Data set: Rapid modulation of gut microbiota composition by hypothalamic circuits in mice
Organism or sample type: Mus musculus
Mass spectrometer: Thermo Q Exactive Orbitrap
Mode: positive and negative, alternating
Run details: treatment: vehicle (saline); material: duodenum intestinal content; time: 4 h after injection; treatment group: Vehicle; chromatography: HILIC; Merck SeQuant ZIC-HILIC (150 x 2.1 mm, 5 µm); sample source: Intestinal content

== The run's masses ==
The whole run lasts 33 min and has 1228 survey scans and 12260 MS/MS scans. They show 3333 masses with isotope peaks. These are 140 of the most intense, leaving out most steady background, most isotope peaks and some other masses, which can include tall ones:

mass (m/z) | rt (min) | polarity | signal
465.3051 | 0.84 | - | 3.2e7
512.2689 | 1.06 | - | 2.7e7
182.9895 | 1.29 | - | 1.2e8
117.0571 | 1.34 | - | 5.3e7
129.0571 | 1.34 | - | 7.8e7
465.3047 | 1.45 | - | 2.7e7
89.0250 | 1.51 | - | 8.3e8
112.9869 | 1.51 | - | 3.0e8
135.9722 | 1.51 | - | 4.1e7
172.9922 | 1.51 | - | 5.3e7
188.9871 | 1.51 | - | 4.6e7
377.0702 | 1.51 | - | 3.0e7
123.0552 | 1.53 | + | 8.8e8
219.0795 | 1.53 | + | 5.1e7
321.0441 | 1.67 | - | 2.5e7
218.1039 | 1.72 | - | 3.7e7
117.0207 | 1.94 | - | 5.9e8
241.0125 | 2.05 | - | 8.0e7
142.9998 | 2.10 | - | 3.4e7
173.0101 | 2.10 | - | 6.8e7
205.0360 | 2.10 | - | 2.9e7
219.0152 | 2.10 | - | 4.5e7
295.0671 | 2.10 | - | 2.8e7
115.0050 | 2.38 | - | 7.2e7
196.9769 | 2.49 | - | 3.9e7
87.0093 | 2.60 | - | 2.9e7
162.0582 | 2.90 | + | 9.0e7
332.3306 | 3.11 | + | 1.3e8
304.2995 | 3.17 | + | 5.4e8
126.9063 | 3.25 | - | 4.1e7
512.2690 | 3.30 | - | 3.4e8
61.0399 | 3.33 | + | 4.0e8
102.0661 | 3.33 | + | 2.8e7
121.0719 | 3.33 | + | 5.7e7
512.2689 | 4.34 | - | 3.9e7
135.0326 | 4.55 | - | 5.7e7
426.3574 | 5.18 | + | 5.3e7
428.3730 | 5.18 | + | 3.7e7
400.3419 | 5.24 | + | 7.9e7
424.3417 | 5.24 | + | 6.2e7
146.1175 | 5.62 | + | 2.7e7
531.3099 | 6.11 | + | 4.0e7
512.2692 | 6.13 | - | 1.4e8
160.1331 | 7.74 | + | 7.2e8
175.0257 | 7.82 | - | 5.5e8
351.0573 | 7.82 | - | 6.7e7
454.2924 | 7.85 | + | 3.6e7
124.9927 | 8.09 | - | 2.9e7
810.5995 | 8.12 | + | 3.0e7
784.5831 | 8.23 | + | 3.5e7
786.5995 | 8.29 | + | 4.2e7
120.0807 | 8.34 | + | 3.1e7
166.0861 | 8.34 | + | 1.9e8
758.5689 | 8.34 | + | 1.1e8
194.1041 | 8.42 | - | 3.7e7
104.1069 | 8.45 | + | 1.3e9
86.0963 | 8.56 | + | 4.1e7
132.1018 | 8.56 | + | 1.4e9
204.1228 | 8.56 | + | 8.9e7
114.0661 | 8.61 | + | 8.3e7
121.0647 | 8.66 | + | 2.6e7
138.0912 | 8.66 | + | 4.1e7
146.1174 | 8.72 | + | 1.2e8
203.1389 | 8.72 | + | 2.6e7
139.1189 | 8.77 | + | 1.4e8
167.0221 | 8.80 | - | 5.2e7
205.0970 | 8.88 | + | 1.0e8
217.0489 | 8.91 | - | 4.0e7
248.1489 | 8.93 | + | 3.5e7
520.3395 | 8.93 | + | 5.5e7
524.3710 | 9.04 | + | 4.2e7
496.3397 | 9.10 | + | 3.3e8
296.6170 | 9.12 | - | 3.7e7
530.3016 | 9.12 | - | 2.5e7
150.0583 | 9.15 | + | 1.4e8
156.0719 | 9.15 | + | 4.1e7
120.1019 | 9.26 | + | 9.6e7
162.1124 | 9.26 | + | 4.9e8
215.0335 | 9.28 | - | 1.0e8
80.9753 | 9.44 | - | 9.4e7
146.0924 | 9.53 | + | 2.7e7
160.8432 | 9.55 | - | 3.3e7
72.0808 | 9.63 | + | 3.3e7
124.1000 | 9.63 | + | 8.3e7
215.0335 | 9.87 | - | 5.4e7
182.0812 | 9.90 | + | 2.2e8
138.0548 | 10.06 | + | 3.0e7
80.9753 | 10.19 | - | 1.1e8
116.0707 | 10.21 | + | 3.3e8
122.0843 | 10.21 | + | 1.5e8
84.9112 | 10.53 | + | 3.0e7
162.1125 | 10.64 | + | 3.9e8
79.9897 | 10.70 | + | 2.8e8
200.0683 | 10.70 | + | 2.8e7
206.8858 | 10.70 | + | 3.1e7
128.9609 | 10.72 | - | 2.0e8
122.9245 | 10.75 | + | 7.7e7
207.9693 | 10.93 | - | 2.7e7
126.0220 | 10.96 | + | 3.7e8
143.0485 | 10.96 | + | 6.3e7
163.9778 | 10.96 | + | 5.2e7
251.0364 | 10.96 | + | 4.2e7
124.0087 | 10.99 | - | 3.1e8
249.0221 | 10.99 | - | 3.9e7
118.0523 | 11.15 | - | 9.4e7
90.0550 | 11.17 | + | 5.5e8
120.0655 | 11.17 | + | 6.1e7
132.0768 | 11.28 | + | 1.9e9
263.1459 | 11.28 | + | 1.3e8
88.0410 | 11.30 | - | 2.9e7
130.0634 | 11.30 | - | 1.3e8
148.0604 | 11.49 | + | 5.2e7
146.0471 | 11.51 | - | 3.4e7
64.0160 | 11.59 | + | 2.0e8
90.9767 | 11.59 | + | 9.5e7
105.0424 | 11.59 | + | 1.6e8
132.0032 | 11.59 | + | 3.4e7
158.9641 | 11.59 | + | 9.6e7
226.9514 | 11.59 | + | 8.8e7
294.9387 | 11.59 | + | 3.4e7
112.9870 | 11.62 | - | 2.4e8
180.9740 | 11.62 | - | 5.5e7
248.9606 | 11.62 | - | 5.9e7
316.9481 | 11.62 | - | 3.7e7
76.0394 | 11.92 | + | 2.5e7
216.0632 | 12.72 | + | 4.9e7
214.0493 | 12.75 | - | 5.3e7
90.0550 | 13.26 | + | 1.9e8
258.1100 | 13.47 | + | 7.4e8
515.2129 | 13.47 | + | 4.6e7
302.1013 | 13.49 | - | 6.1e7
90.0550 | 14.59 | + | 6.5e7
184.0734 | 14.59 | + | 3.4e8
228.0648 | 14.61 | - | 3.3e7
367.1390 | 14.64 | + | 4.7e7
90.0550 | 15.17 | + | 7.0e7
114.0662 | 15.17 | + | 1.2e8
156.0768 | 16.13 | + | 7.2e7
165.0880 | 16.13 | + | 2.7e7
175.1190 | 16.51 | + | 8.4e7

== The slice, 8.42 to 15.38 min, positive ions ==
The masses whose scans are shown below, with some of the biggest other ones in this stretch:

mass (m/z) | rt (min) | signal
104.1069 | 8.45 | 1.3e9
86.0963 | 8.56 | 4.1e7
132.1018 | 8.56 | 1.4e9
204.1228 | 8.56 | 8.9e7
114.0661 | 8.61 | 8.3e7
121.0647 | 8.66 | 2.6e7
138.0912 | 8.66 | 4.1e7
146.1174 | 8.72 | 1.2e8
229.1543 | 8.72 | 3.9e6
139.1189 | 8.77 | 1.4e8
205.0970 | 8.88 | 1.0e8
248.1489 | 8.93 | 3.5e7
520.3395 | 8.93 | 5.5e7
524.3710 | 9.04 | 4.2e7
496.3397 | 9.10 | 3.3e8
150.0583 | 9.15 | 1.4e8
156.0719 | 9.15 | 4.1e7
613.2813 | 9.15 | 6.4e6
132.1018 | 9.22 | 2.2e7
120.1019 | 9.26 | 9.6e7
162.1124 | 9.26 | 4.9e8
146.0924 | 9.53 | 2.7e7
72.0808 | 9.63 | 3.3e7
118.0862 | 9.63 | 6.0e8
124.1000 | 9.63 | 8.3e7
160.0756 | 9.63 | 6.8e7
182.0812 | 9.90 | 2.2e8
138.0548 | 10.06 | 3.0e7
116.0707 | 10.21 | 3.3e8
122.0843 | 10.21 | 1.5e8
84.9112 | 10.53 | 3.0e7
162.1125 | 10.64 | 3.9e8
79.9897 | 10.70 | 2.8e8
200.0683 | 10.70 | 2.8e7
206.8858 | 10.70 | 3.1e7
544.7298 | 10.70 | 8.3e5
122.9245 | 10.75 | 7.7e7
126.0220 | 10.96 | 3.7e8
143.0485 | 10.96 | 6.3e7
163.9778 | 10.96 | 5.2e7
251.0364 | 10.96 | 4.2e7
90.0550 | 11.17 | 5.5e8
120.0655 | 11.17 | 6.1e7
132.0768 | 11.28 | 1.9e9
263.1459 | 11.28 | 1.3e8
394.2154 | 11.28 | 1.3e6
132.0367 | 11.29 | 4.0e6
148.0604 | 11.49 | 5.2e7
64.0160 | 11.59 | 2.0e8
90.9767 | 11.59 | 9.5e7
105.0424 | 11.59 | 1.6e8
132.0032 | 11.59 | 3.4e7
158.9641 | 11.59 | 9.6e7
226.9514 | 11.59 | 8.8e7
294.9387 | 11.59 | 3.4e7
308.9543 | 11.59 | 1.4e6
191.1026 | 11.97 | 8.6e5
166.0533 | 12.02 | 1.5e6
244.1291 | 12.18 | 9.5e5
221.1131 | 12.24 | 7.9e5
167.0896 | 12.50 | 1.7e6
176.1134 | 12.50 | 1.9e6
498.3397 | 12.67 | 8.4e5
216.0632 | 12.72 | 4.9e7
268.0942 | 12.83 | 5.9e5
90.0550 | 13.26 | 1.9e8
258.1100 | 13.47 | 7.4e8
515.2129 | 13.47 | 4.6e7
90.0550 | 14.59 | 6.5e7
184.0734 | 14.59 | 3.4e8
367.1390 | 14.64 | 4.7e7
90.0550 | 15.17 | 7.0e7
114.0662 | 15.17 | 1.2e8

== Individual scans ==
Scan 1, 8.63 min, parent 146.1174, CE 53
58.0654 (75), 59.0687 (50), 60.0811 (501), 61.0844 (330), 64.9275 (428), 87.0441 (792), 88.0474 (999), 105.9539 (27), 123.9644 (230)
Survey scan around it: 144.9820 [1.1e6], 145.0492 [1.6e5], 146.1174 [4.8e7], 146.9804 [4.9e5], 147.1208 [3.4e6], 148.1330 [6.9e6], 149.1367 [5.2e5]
Ion formula C7H16NO2+; adduct and structure open. Some main peaks are unassigned, so the spectrum may be mixed.

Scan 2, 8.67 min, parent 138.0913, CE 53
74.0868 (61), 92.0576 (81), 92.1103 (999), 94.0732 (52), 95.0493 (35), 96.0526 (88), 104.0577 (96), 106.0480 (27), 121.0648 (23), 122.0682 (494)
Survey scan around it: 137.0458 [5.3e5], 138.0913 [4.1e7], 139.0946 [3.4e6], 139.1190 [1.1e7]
Best ion formula, uncertain: C8H12NO+. Some main peaks are unassigned, so the spectrum may be mixed.

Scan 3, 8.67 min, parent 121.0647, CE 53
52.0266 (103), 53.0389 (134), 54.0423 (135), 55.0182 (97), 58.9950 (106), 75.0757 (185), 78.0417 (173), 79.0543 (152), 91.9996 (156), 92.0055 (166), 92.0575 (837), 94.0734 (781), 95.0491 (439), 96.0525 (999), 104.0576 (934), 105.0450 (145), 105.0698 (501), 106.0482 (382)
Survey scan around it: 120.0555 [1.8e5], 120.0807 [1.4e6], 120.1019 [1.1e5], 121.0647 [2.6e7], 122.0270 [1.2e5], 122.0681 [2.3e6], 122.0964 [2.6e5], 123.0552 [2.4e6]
Ion formula C8H9O+; adduct and structure open. Some main peaks are unassigned, so the spectrum may be mixed.

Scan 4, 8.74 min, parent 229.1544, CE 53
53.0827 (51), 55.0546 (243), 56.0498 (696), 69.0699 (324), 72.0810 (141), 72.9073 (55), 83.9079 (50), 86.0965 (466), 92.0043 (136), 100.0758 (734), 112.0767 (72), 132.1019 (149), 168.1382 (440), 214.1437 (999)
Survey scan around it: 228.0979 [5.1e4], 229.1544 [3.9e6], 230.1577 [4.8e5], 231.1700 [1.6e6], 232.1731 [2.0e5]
Best ion formula, uncertain: C11H21N2O3+.
Peak assignments: 55.0546 C4H7+; 56.0498 C3H6N+; 69.0699 C5H9+; 72.0810 C4H10N+; 86.0965 C5H12N+; 100.0758 C5H10NO+; 112.0767 C6H10NO+; 132.1019 C6H14NO2+ (C5H7NO lost); 168.1382 C10H18NO+ (CH3NO2 lost)

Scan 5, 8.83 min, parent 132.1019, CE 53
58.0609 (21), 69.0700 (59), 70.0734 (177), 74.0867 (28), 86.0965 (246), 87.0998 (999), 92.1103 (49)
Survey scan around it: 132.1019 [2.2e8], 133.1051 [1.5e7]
C6H14NO2+; most likely C6H13NO2 as [M+H]+. No structure assigned. Some main peaks are unassigned, so the spectrum may be mixed.

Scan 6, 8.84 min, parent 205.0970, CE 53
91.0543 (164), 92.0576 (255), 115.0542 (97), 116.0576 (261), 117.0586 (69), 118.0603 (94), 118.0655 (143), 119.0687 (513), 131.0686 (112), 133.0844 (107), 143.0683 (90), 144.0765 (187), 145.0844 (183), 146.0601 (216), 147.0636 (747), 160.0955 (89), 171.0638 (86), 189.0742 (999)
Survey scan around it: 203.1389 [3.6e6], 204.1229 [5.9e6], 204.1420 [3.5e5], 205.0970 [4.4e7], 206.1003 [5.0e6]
Ion formula C11H13N2O2+; adduct and structure open. Some main peaks are unassigned, so the spectrum may be mixed.

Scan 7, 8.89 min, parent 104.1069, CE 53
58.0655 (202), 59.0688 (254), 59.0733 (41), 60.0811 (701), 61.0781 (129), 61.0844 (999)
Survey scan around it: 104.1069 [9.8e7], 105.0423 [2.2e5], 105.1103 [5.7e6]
Ion formula C5H14NO+; adduct and structure open. May be an in-source fragment. Some main peaks are unassigned, so the spectrum may be mixed.

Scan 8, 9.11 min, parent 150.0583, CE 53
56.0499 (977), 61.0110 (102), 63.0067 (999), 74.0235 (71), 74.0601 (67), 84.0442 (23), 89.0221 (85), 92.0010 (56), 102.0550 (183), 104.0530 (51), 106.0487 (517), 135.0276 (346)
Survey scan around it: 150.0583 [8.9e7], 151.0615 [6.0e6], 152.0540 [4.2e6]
Ion formula C5H12NO2S+; adduct and structure open. Some main peaks are unassigned, so the spectrum may be mixed.

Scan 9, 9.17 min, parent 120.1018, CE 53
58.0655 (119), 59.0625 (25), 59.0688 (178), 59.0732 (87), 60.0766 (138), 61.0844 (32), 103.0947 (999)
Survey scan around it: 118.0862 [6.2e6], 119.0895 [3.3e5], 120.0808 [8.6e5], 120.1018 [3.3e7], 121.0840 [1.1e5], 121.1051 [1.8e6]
Best ion formula, uncertain: C5H14NO2+. Some main peaks are unassigned, so the spectrum may be mixed.

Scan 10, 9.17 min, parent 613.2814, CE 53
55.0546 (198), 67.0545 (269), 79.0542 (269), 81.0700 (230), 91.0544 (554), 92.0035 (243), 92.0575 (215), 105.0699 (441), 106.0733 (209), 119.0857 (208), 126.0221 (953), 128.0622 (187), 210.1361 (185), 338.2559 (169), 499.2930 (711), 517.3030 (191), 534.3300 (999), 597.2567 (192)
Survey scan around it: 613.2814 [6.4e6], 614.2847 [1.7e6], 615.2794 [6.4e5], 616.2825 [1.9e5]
Low-mass fragments fit 119.0857 C9H11+, 105.0699 C8H9+, 91.0544 C7H7+, 81.0700 C6H9+, 79.0542 C6H7+, 67.0545 C5H7+, 55.0546 C4H7+. Possible markers: 91.0544 (benzyl or tropylium).

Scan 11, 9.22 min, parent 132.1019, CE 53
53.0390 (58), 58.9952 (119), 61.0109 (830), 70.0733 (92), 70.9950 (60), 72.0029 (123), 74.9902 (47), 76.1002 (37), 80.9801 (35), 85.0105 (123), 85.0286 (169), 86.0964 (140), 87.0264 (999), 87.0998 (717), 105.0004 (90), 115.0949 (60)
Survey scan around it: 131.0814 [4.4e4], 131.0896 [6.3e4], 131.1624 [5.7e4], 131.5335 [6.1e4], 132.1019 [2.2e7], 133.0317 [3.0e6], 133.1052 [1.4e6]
C6H14NO2+; most likely C6H13NO2 as [M+H]+. No structure assigned. Some main peaks are unassigned, so the spectrum may be mixed.

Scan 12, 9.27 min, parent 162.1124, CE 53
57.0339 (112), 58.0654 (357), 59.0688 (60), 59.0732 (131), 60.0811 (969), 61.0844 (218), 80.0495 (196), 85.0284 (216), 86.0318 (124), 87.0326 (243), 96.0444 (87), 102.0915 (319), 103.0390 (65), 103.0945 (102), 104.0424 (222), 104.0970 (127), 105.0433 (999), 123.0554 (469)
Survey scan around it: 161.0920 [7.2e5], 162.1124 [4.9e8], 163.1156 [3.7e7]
Ion formula C7H16NO3+; adduct and structure open. Class: Organonitrogen compounds.
Peak assignments: 57.0339 C3H5O+; 58.0654 C3H8N+; 60.0811 C3H10N+; 80.0495 C5H6N+; 85.0284 C4H5O2+; 96.0444 C5H6NO+; 102.0915 C5H12NO+ (C2H4O2 lost); 103.0390 C4H7O3+ (C3H9N lost)

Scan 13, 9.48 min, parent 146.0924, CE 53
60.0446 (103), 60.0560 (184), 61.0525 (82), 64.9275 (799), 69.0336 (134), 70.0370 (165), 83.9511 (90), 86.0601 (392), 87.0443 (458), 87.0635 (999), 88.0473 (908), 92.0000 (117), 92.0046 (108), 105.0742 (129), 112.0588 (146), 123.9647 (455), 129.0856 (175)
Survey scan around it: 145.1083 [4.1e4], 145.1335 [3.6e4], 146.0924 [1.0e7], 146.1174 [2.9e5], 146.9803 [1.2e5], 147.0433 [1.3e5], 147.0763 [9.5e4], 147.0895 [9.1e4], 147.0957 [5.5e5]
C5H12N3O2+; most likely C5H11N3O2 as [M+H]+. No structure assigned. Some main peaks are unassigned, so the spectrum may be mixed.

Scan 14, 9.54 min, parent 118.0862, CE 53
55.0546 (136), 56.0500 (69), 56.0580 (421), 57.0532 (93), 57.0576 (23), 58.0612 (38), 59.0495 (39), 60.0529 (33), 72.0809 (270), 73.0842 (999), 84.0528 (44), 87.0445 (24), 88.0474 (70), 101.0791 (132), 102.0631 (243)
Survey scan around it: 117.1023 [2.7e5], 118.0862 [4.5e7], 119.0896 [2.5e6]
Ion formula C5H12NO2+; adduct and structure open. Some main peaks are unassigned, so the spectrum may be mixed.

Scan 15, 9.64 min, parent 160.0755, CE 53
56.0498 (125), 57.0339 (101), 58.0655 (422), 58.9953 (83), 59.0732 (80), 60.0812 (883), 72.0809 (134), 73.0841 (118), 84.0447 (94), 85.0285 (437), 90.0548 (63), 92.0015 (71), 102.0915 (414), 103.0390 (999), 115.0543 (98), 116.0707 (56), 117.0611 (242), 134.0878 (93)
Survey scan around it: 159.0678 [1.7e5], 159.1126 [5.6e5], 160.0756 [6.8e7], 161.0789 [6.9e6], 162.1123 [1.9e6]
Ion formula C10H10NO+; adduct and structure open. This scan alone may not settle the call. Some main peaks are unassigned, so the spectrum may be mixed.

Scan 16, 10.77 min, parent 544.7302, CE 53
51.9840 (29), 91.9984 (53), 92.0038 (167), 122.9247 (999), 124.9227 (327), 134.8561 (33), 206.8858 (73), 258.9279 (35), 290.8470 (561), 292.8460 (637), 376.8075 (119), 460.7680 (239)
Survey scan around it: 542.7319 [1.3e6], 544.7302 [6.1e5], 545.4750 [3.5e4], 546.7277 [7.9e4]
Likely inorganic or metal-containing ion.

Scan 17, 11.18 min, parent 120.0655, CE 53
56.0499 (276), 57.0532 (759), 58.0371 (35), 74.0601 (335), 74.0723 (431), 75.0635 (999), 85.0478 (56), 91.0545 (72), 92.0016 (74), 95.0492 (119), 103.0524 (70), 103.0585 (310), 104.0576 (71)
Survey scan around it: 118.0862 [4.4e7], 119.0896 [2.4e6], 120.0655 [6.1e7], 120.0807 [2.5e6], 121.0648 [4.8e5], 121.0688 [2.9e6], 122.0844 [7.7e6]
C4H10NO3+; most likely C4H9NO3 as [M+H]+. No structure assigned.

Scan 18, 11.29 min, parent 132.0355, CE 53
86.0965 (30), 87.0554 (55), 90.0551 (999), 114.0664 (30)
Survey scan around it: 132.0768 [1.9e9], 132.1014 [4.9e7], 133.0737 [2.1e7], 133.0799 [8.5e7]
Low-mass fragments fit 87.0554 C3H7N2O+. The spectrum may be mixed.

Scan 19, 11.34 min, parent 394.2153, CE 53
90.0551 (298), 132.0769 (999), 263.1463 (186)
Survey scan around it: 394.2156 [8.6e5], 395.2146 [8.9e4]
Candidate ion formulas, none certain: C20H32N3O3S+ 0.54. The first would be C20H31N3O3S as [M+H]+. Under C20H32N3O3S+: assigned product ions: 263.1463 C16H23OS+, 132.0769 C4H10N3O2+, 90.0551 C3H8NO2+.

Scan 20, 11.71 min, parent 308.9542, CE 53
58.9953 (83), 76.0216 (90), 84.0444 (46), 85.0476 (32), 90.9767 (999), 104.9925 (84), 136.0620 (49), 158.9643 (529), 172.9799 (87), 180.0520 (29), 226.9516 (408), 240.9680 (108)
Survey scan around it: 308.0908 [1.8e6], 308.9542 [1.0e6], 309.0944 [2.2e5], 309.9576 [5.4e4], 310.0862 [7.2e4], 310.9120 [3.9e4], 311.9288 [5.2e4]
Likely inorganic or metal-containing ion.

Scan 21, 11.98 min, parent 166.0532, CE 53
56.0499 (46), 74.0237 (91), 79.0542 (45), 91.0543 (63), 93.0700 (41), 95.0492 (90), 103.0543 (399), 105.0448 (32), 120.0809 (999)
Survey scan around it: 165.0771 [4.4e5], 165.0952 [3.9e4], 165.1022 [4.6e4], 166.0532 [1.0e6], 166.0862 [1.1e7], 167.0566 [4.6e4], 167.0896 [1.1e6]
Best ion formula, uncertain: C5H12NO3S+. Some main peaks are unassigned, so the spectrum may be mixed. The spectrum may be mixed.

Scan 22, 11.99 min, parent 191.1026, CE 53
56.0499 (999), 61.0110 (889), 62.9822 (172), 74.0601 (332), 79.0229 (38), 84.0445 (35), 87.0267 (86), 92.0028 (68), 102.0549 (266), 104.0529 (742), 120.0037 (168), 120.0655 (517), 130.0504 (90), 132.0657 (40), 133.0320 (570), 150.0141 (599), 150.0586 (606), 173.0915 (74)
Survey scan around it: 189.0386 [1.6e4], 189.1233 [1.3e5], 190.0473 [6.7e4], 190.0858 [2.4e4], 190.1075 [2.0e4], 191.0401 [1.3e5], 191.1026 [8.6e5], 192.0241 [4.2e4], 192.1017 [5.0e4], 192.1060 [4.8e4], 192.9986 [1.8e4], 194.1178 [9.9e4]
C7H15N2O4+; most likely C7H14N2O4 as [M+H]+. No structure assigned. Some main peaks are unassigned, so the spectrum may be mixed.

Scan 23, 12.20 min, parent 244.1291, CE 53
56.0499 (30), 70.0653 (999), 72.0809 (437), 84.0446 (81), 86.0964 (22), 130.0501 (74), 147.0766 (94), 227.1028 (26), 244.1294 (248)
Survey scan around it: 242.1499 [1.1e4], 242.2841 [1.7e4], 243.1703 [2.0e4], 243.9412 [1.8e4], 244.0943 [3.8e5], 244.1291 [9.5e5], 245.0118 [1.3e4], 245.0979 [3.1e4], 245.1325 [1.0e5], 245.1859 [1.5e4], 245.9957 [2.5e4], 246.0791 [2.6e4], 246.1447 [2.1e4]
[M+H]+ of C10H17N3O4; probably Pro-Gln, NC(=O)CCC(NC(=O)C1CCCN1)C(=O)O or a near isomer. Class: Carboxylic acids and derivatives.
Peak assignments: 70.0653 C4H8N+; 72.0809 C4H10N+; 84.0446 C4H6NO+; 130.0501 C5H8NO3+; 147.0766 C5H11N2O3+ (C5H7NO lost); 244.1294 C10H18N3O4+ (precursor)

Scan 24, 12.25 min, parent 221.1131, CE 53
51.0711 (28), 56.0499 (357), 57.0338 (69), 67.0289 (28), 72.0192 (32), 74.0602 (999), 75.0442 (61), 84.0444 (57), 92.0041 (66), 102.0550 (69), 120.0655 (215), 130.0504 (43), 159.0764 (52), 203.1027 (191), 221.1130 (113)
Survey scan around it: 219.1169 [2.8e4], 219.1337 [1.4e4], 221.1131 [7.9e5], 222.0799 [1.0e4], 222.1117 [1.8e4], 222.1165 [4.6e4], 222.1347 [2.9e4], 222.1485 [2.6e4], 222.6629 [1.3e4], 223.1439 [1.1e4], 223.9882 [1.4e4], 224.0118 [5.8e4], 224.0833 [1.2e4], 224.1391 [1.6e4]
[M+H]+ of C8H16N2O5; a weak lead is threonyl-threonine, CC(O)C(N)C(=O)NC(C(=O)O)C(C)O or something close to it. Class: Carboxylic acids and derivatives.
Peak assignments: 56.0499 C3H6N+; 57.0338 C3H5O+; 74.0602 C3H8NO+; 75.0442 C3H7O2+; 84.0444 C4H6NO+; 102.0550 C4H8NO2+; 120.0655 C4H10NO3+; 130.0504 C5H8NO3+ (C3H9NO2 lost); 159.0764 C6H11N2O3+ (C2H6O2 lost); 203.1027 C8H15N2O4+ (H2O lost); 221.1130 C8H17N2O5+ (precursor)

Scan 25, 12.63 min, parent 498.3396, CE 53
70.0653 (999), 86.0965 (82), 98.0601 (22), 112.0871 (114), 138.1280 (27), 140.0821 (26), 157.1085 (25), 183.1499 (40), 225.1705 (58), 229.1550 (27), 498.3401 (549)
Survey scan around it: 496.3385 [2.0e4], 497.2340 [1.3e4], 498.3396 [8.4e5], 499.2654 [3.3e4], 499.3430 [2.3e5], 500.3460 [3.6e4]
Best ion formula, uncertain: C23H44N7O5+.
Peak assignments: 70.0653 C4H8N+; 86.0965 C5H12N+; 112.0871 C5H10N3+; 225.1705 C11H21N4O+; 498.3401 C23H44N7O5+ (precursor)

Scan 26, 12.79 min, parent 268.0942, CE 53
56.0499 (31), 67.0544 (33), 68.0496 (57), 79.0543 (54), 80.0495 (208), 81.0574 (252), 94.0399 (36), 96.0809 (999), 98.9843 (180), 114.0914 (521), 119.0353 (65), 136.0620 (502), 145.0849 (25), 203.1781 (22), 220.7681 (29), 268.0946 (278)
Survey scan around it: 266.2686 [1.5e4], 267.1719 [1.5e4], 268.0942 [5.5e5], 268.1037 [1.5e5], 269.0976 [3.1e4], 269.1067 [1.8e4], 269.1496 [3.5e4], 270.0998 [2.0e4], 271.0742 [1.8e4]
Low-mass fragments fit 136.0620 C5H6N5+, 119.0353 C5H3N4+, 114.0914 C6H12NO+, 96.0809 C6H10N+, 80.0495 C5H6N+, 79.0543 C6H7+, 68.0496 C4H6N+. Possible markers: 136.0620 (protonated adenine).

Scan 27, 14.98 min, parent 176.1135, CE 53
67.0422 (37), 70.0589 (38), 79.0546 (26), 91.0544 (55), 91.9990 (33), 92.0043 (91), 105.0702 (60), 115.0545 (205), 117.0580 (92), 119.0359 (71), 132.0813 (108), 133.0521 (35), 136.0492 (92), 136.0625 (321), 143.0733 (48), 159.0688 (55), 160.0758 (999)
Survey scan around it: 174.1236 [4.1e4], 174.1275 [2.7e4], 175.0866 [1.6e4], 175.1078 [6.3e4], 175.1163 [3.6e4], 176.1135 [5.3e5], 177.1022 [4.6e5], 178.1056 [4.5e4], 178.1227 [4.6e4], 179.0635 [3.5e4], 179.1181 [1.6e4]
No annotation.

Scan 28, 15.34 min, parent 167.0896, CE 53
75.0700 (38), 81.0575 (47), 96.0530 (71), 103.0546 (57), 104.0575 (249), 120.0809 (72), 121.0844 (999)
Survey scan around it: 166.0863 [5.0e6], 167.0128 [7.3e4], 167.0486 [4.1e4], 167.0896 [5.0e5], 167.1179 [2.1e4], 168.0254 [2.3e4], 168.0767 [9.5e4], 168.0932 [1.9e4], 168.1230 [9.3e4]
Ion formula C9H12NO2+; adduct and structure open. The selected precursor is its M+1 isotope peak.

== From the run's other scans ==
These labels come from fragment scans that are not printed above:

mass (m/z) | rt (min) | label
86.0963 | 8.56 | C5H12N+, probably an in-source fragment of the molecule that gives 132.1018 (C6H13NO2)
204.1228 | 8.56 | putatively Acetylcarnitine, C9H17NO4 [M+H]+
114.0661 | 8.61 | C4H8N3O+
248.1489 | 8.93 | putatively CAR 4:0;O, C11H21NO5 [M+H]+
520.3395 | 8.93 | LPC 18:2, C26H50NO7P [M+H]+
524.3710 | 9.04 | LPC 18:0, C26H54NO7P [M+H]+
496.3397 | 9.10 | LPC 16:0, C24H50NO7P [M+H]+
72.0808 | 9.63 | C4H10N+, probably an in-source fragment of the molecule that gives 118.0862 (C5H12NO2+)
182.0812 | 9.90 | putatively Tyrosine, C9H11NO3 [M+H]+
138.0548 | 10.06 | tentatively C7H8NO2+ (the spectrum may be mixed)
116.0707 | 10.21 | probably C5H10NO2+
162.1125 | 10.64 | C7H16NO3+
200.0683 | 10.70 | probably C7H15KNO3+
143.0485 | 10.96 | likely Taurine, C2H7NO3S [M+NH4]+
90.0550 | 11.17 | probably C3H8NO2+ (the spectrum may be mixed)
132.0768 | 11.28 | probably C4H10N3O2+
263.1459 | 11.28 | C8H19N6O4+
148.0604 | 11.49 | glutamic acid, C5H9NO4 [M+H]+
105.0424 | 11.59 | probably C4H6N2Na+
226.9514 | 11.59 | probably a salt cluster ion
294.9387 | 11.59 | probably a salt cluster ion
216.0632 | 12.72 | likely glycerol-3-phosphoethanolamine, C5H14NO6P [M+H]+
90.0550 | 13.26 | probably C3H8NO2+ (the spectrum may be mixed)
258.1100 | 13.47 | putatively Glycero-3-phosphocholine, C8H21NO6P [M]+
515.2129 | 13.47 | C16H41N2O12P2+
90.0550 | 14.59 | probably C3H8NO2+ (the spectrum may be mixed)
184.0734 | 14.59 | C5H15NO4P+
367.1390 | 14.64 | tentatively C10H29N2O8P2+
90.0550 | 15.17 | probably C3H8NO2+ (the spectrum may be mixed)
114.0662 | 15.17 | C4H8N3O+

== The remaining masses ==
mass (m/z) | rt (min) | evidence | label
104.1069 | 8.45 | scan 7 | probably C5H14NO+ (the spectrum may be mixed)
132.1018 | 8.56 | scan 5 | probably C6H13NO2 [M+H]+ (the spectrum may be mixed)
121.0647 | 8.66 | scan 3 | probably C8H9O+ (the spectrum may be mixed)
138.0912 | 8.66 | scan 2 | tentatively C8H12NO+ (the spectrum may be mixed)
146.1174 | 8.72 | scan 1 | probably C7H16NO2+ (the spectrum may be mixed)
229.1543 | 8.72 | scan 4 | tentatively C11H21N2O3+
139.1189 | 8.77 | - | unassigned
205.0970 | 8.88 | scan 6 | probably C11H13N2O2+ (the spectrum may be mixed)
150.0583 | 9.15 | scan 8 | probably C5H12NO2S+ (the spectrum may be mixed)
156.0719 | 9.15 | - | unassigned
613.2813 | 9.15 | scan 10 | unassigned
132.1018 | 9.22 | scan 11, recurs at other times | probably C6H13NO2 [M+H]+ (the spectrum may be mixed) (perhaps background, or a peak's tail)
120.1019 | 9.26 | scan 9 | tentatively C5H14NO2+ (the spectrum may be mixed)
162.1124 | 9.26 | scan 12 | C7H16NO3+
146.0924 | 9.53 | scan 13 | probably C5H11N3O2 [M+H]+ (the spectrum may be mixed)
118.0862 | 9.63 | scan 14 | probably C5H12NO2+ (the spectrum may be mixed)
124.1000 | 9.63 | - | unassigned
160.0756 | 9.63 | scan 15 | probably C10H10NO+ (the spectrum may be mixed)
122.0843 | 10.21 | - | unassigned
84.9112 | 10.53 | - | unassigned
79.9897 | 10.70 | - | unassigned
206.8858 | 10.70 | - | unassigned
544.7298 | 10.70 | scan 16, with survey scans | probably an isotope peak of 542.7314
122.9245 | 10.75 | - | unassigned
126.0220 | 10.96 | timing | probably [M+H]+ of the molecule that gives 143.0485 (likely Taurine)
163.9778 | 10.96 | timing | probably [M+K]+ of the molecule that gives 143.0485 (likely Taurine)
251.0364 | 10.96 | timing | probably [2M+H]+ of the molecule that gives 143.0485 (likely Taurine)
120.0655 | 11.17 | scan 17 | probably C4H9NO3 [M+H]+
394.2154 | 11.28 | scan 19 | unassigned
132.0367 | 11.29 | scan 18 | unassigned
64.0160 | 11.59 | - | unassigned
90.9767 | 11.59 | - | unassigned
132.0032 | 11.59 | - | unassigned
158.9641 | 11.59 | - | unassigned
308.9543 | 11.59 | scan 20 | probably an inorganic or metal-containing ion
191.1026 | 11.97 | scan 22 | probably C7H14N2O4 [M+H]+ (the spectrum may be mixed)
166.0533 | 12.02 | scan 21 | tentatively C5H12NO3S+ (the spectrum may be mixed)
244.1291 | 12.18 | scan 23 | likely Pro-Gln or an isomer, C10H17N3O4 [M+H]+
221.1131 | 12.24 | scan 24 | tentatively threonyl-threonine or an isomer, C8H16N2O5 [M+H]+
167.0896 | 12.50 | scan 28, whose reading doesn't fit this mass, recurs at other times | unassigned (perhaps background, or a peak's tail)
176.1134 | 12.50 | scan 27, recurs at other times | unassigned (perhaps background, or a peak's tail)
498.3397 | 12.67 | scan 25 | tentatively C23H44N7O5+
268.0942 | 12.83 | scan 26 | unassigned

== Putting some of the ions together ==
- At 8.56 min, 2 masses probably come from one molecule, C6H13NO2: 132.1018 [M+H]+ and 86.0963 fragment.
- At 10.96 min, 4 masses probably come from one molecule, likely Taurine (C2H7NO3S): 143.0485 [M+NH4]+, 126.0220 [M+H]+, 163.9778 [M+K]+ and 251.0364 [2M+H]+.